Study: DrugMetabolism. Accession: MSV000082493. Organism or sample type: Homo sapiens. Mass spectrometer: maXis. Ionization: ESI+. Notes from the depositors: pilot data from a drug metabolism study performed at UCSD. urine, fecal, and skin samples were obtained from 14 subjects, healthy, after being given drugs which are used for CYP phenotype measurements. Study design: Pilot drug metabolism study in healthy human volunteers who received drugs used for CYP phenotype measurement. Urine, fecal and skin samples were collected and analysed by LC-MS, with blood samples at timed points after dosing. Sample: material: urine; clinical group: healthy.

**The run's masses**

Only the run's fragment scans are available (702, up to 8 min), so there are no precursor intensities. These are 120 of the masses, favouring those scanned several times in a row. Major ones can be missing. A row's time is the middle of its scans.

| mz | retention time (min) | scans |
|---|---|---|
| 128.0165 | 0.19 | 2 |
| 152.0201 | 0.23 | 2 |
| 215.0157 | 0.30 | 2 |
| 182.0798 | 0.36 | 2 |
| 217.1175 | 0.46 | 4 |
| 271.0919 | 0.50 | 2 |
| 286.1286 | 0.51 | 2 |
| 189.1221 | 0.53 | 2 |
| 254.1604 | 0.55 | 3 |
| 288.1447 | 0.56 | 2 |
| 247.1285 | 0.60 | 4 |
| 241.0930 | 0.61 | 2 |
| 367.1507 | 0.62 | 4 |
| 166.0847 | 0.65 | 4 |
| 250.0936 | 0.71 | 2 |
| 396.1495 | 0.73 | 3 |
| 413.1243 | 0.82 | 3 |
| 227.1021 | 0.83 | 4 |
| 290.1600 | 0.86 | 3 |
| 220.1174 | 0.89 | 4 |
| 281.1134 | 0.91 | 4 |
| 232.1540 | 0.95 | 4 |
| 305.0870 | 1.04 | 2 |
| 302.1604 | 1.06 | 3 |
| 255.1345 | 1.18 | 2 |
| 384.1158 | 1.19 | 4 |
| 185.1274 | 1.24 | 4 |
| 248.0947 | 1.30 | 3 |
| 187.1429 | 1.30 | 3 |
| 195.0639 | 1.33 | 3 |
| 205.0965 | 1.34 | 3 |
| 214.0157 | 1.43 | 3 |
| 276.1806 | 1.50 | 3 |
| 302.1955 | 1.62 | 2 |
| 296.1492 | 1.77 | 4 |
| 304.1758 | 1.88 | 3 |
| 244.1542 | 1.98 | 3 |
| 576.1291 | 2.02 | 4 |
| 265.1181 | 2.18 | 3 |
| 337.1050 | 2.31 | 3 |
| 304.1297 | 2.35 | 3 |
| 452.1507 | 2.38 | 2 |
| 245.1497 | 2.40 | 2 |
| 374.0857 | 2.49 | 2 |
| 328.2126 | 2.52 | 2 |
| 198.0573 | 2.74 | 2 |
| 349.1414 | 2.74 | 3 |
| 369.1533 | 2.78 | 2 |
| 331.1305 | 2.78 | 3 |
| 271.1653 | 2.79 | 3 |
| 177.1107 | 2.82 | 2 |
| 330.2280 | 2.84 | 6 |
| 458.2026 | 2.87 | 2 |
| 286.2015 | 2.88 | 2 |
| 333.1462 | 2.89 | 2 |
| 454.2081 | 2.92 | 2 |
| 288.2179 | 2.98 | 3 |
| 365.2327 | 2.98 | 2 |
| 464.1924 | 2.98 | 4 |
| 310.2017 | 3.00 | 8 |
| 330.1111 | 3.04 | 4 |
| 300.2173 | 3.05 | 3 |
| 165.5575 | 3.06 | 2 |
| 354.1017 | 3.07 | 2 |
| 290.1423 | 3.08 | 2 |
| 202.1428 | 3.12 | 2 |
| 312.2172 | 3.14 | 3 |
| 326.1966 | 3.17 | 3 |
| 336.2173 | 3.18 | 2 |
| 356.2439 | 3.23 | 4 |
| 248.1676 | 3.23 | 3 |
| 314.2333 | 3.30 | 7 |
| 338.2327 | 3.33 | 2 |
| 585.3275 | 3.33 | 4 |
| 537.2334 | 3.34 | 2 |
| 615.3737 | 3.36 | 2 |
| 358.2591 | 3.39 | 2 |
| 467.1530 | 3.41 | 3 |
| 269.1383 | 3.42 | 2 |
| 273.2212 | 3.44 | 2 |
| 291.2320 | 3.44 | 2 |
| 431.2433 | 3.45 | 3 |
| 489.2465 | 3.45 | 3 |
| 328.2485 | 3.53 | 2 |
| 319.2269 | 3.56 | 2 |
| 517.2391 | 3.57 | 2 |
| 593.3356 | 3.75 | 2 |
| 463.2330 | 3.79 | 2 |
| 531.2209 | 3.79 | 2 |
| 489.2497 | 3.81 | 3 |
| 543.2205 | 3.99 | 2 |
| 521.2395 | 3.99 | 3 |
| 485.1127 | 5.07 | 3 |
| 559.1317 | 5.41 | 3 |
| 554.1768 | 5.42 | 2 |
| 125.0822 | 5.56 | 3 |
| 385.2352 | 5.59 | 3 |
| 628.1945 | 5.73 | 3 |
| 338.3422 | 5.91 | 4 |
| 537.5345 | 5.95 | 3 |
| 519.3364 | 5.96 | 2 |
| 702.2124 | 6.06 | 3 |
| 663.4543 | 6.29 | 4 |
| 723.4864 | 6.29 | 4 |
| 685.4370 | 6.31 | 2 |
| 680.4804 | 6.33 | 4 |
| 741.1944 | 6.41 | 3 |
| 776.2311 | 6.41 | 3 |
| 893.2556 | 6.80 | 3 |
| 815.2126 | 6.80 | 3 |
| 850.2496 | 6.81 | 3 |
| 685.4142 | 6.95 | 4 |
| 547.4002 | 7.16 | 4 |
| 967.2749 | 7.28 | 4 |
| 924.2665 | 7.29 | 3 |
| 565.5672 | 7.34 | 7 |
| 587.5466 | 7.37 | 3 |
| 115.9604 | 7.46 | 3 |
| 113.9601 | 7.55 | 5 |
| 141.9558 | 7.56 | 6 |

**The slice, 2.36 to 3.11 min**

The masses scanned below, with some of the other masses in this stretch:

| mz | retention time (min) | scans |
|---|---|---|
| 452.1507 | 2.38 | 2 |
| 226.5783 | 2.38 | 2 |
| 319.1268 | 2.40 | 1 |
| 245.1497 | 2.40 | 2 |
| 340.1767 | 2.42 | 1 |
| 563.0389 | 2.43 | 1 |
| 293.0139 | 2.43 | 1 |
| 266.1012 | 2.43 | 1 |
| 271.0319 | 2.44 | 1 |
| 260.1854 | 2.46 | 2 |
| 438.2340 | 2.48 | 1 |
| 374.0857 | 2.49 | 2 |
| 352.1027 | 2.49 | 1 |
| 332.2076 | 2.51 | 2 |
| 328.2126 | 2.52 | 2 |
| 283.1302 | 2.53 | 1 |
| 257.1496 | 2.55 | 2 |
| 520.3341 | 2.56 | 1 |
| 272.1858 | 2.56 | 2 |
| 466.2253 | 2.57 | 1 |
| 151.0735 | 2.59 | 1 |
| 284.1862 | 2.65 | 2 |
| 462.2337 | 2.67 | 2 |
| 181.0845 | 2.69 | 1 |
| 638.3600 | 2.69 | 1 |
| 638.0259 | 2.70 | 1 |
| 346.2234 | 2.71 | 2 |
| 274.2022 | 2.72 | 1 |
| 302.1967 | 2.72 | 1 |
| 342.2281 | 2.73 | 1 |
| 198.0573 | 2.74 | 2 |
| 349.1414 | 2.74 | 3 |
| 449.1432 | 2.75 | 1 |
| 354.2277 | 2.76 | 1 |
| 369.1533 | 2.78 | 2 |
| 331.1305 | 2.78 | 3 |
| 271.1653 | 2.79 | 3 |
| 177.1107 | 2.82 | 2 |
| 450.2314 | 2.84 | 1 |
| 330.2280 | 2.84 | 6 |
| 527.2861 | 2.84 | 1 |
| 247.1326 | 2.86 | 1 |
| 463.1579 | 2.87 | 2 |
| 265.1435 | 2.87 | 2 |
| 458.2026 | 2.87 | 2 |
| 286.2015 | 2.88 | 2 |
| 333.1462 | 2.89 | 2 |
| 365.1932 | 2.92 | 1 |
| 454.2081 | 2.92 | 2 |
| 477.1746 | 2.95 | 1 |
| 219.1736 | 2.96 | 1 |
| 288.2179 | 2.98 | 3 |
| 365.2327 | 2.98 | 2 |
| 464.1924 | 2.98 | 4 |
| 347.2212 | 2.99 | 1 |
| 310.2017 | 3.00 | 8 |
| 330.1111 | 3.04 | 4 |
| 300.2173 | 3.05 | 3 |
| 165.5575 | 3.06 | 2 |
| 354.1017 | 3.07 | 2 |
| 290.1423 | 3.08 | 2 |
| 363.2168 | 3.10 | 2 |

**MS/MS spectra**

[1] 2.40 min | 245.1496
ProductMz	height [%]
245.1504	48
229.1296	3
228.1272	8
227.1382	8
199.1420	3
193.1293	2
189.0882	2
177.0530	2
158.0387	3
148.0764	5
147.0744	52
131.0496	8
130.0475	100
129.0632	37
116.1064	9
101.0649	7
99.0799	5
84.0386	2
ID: Ion formula C11H21N2O4+; adduct and structure open. Some main peaks are unassigned, so the spectrum may be mixed.

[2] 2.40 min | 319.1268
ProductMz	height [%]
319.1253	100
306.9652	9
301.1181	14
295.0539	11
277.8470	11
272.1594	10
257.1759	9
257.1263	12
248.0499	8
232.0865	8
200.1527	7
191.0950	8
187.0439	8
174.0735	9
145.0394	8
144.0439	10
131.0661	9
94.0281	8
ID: Best ion formula, uncertain: C14H20N2NaO5+. A better scan would help confirm this.

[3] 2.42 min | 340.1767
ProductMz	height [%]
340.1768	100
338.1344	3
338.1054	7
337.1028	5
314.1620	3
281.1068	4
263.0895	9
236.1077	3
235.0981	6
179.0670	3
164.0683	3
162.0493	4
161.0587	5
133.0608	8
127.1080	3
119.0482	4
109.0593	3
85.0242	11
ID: Best ion formula, uncertain: C17H26NO6+. A better scan would help confirm this.

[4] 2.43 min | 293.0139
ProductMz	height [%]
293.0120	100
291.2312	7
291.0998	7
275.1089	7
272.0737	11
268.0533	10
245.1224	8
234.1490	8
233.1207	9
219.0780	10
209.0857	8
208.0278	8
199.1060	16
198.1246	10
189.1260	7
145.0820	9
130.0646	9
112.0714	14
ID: Ion formula C9H10N4NaO2S2+; adduct and structure open. Another ion of the same compound would help confirm this.

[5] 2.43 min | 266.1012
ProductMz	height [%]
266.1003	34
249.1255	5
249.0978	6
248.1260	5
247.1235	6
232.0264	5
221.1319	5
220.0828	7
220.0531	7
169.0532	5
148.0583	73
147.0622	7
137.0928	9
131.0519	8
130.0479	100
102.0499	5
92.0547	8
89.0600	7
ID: Likely formula C13H15NO5 ([M+H]+, ion C13H16NO5+). Confidence 0.71.
Peaks:
89.0600 = C4H9O2+
130.0479 = C5H8NO3+
148.0583 = C5H10NO4+
266.1003 = precursor
Structure candidates for C13H15NO5 [M+H]+, most likely first:
N-Phenylacetylglutamic acid, O=C(O)CCC(NC(=O)Cc1ccccc1)C(=O)O: 23%
other: 77%

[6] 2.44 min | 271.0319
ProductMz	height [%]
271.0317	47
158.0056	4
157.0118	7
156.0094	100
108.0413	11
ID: Putatively sulfamethizole (C9H10N4O2S2, [M+H]+): Cc1nnc(NS(=O)(=O)c2ccc(N)cc2)s1

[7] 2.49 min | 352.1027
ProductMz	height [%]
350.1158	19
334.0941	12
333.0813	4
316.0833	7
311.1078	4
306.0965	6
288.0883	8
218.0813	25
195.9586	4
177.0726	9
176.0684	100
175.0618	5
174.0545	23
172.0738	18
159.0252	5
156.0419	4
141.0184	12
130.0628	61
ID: Best ion formula, uncertain: C16H18NO8+. Another ion of the same compound would help confirm this. Confidence 0.72.
Peaks:
141.0184 = C6H5O4+
172.0738 = C11H10NO+
174.0545 = C10H8NO2+
176.0684 = C10H10NO2+
218.0813 = C12H12NO3+
288.0883 = C15H14NO5+ (CH2O2 + H2O lost)
306.0965 = C15H16NO6+ (CH2O2 lost)
316.0833 = C16H14NO6+ (2 H2O lost)
334.0941 = C16H16NO7+ (H2O lost)

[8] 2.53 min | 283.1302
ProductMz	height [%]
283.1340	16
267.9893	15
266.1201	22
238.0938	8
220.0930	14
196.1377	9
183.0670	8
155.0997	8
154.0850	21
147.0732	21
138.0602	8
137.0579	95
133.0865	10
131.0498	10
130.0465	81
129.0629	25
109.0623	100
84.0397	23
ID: Best ion formula, uncertain: C13H19N2O5+. A better scan would help confirm this. Some main peaks are unassigned, so the spectrum may be mixed.

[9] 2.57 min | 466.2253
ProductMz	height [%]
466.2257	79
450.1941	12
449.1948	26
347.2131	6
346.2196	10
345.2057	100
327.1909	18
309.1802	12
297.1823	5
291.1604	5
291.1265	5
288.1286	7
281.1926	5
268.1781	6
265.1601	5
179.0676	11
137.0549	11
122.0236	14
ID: Best ion formula, uncertain: C24H36NO6S+. Confidence 0.71.
Peaks:
122.0236 = C6H4NO2+
179.0676 = C10H11O3+
291.1265 = C13H23O5S+
297.1823 = C20H25O2+
309.1802 = C21H25O2+
327.1909 = C21H27O3+
449.1948 = C24H33O6S+ (NH3 lost)
450.1941 = C23H32NO6S+ (CH4 lost)
466.2257 = precursor

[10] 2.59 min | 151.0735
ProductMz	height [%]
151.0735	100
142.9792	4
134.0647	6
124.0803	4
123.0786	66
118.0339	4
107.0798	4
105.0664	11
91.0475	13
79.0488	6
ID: Mass differences fit CO to 123.0786. No confident formula. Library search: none.

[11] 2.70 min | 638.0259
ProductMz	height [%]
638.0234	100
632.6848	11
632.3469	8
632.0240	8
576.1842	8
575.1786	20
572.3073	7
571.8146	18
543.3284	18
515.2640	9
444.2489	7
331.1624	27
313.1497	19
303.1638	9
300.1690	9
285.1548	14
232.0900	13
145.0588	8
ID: Low-mass fragments fit 145.0588 C5H9N2O3+. No confident formula. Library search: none.

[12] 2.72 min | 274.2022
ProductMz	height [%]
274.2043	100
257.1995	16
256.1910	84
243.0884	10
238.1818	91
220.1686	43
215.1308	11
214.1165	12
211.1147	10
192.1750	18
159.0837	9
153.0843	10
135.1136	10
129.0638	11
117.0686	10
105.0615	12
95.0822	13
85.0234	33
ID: Mass differences fit H2O to 256.1910, 2 H2O to 238.1818, 3 H2O to 220.1686. No confident formula. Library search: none.

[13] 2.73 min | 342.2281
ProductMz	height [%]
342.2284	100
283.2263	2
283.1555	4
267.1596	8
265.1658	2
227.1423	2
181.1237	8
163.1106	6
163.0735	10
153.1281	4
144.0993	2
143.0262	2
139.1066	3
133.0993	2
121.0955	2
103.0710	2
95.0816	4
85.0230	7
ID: Best ion formula, uncertain: C18H32NO5+. The call may need more than this one scan.

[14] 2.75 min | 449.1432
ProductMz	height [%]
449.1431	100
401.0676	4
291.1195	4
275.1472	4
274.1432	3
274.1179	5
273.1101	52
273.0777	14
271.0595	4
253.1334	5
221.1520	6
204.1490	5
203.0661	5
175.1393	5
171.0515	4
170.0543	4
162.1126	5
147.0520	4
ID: Mass differences fit C6H8O6 to 273.1101. No confident formula. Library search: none.

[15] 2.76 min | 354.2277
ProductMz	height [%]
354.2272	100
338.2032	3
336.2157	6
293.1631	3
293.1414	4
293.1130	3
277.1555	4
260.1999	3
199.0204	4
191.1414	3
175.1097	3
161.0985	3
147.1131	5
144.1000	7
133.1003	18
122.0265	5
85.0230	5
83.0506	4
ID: Best ion formula, uncertain: C19H32NO5+.

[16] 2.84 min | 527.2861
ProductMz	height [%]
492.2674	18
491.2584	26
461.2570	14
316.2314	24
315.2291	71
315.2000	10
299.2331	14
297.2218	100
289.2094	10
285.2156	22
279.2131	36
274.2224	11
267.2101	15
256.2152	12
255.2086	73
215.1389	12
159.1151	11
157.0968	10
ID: Best ion formula, uncertain: C27H43O10+. Confidence 0.86.
Peaks:
159.1151 = C12H15+
255.2086 = C19H27+
267.2101 = C20H27+
279.2131 = C14H31O5+
297.2218 = C21H29O+
299.2331 = C21H31O+
315.2291 = C21H31O2+
491.2584 = C27H39O8+ (2 H2O lost)

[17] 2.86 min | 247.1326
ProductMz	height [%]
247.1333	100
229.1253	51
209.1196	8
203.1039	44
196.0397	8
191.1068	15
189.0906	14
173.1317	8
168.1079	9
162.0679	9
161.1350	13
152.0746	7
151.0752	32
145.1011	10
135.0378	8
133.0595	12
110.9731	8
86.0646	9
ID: Ion formula C15H19O3+; adduct and structure open.

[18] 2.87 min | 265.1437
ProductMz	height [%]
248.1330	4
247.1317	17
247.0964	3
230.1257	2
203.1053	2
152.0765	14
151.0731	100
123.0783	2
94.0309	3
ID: Likely formula C15H20O4 ([M+H]+, ion C15H21O4+). Confidence 0.91.
Peaks:
151.0731 = C9H11O2+
247.1317 = C15H19O3+ (H2O lost)

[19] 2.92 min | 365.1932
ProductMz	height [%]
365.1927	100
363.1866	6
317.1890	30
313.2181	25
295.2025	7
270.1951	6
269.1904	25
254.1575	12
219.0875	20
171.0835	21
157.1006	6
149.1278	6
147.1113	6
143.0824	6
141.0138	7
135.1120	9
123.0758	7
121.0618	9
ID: Mass differences fit CH4S to 317.1890. No confident formula. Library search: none.

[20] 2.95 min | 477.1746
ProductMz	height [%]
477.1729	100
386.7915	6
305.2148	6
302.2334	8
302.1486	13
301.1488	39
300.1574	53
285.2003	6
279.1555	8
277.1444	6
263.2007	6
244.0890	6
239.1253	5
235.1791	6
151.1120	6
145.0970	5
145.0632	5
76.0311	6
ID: [M+Na]+ of C22H30O10; a weak lead is alpha-CEHC glucuronide, Cc1c(C)c2c(c(C)c1OC1OC(C(=O)O)C(O)C(O)C1O)CCC(C)(CCC(=O)O)O2 or something close to it. Another ion of the same compound would help confirm this. Confidence 0.61.
Peaks:
151.1120 = C10H15O+
263.2007 = C17H27O2+
277.1444 = C16H21O4+
301.1488 = C11H25O9+
477.1729 = precursor

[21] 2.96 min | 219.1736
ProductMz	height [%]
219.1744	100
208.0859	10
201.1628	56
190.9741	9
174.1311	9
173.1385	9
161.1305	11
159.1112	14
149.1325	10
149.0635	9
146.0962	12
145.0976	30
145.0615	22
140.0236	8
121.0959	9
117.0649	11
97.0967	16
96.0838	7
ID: Best ion formula, uncertain: C15H23O+.

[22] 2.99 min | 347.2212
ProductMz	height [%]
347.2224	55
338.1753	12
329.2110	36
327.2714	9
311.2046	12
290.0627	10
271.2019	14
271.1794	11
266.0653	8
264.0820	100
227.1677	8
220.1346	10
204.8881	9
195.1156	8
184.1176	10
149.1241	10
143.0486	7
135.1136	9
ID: Best ion formula, uncertain: C21H31O4+. Some main peaks are unassigned, so the spectrum may be mixed.

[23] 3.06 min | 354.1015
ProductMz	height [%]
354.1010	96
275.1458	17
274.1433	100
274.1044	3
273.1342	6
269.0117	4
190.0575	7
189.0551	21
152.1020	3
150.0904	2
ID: Likely formula C16H19NO6S ([M+H]+, ion C16H20NO6S+). Confidence 0.95.
Peaks:
189.0551 = C11H9O3+
269.0117 = C11H9O6S+ (C5H11N lost)
274.1433 = C16H20NO3+ (SO3 lost)
354.1010 = precursor
Structure candidates for C16H19NO6S [M+H]+, most likely first:
O=C(C=CC=Cc1ccc(OS(=O)(=O)O)c(O)c1)N1CCCCC1 (in silico): 8%
O=C(C=CC=Cc1ccc(O)c(OS(=O)(=O)O)c1)N1CCCCC1 (in silico): 7%
other: 85%

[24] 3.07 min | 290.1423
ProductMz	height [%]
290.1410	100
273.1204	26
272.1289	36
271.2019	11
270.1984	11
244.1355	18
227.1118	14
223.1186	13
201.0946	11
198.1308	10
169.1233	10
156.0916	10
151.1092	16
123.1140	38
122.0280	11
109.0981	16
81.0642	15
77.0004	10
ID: Mass differences fit H2O to 272.1289, CH2O2 to 244.1355. Low-mass fragments fit 169.1233 C10H17O2+. No confident formula. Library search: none.

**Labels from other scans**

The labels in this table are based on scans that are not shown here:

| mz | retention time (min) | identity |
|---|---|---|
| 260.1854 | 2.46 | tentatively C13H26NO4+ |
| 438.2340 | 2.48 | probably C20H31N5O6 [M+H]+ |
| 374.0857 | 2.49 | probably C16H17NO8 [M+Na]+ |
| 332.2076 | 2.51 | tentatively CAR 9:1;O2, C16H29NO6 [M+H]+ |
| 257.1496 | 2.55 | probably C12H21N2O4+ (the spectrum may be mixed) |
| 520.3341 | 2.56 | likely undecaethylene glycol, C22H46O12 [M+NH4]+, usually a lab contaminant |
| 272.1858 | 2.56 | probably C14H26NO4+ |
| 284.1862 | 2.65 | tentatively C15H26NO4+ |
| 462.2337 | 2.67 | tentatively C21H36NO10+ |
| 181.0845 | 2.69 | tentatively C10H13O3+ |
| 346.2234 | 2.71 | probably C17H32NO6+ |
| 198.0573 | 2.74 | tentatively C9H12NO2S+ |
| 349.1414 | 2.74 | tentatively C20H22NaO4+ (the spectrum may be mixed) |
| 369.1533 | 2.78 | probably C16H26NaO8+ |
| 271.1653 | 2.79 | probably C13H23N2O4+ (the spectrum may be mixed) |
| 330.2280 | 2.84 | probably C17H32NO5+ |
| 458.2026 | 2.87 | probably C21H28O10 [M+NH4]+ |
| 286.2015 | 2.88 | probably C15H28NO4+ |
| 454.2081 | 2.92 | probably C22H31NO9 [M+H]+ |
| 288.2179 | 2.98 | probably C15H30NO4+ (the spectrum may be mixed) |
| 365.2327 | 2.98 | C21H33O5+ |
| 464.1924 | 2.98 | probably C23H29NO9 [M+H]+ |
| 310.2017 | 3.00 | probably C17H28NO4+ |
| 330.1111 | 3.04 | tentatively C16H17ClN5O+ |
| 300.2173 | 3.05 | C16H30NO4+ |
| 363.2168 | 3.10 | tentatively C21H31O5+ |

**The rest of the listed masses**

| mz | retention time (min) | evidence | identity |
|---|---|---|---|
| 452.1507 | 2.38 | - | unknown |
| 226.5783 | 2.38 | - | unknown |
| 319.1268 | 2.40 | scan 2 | tentatively C14H20N2NaO5+ |
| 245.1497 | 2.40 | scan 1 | probably C11H21N2O4+ (the spectrum may be mixed) |
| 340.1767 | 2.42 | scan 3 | tentatively C17H26NO6+ |
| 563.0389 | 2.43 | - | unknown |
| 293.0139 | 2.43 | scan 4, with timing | probably [M+Na]+ of the molecule that gives 271.0319 (putatively sulfamethizole), often an added standard |
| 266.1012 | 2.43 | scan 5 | probably C13H15NO5 [M+H]+ |
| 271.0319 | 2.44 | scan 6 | putatively sulfamethizole, C9H10N4O2S2 [M+H]+, often an added standard |
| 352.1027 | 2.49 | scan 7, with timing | probably [M+H]+ of the molecule that gives 374.0857 (C16H17NO8) |
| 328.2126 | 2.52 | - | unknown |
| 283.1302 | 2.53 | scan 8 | tentatively C13H19N2O5+ (the spectrum may be mixed) |
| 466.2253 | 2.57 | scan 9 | tentatively C24H36NO6S+ |
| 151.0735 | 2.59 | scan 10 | unknown |
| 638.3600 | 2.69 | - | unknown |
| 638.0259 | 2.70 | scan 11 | unknown |
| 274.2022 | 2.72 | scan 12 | unknown |
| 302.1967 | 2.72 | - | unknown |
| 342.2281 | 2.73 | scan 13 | tentatively C18H32NO5+ |
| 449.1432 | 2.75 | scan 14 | unknown |
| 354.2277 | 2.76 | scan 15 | tentatively C19H32NO5+ |
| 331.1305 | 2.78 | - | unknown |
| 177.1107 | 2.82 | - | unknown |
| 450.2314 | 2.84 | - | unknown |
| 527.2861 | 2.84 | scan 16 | tentatively C27H43O10+ |
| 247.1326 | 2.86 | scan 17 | probably C15H19O3+ |
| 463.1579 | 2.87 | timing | probably [M+Na]+ of the molecule that gives 458.2026 (C21H28O10) |
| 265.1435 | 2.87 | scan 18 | probably C15H20O4 [M+H]+ |
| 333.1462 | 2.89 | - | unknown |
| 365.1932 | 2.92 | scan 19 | unknown |
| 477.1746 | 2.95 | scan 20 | tentatively alpha-CEHC glucuronide or an isomer, C22H30O10 [M+Na]+ |
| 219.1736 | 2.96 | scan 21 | tentatively C15H23O+ |
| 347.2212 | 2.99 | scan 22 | tentatively C21H31O4+ (the spectrum may be mixed) |
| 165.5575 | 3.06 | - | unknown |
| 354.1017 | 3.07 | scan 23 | probably C16H19NO6S [M+H]+ |
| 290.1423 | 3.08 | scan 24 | unknown |

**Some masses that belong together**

- At 2.44 min, 2 masses probably come from one molecule, putatively sulfamethizole (C9H10N4O2S2), often an added standard: 271.0319 [M+H]+ and 293.0139 [M+Na]+.
- At 2.49 min, 2 masses probably come from one molecule, C16H17NO8: 374.0857 [M+Na]+ and 352.1027 [M+H]+.
- At 2.87 min, 2 masses probably come from one molecule, C21H28O10: 458.2026 [M+NH4]+ and 463.1579 [M+Na]+.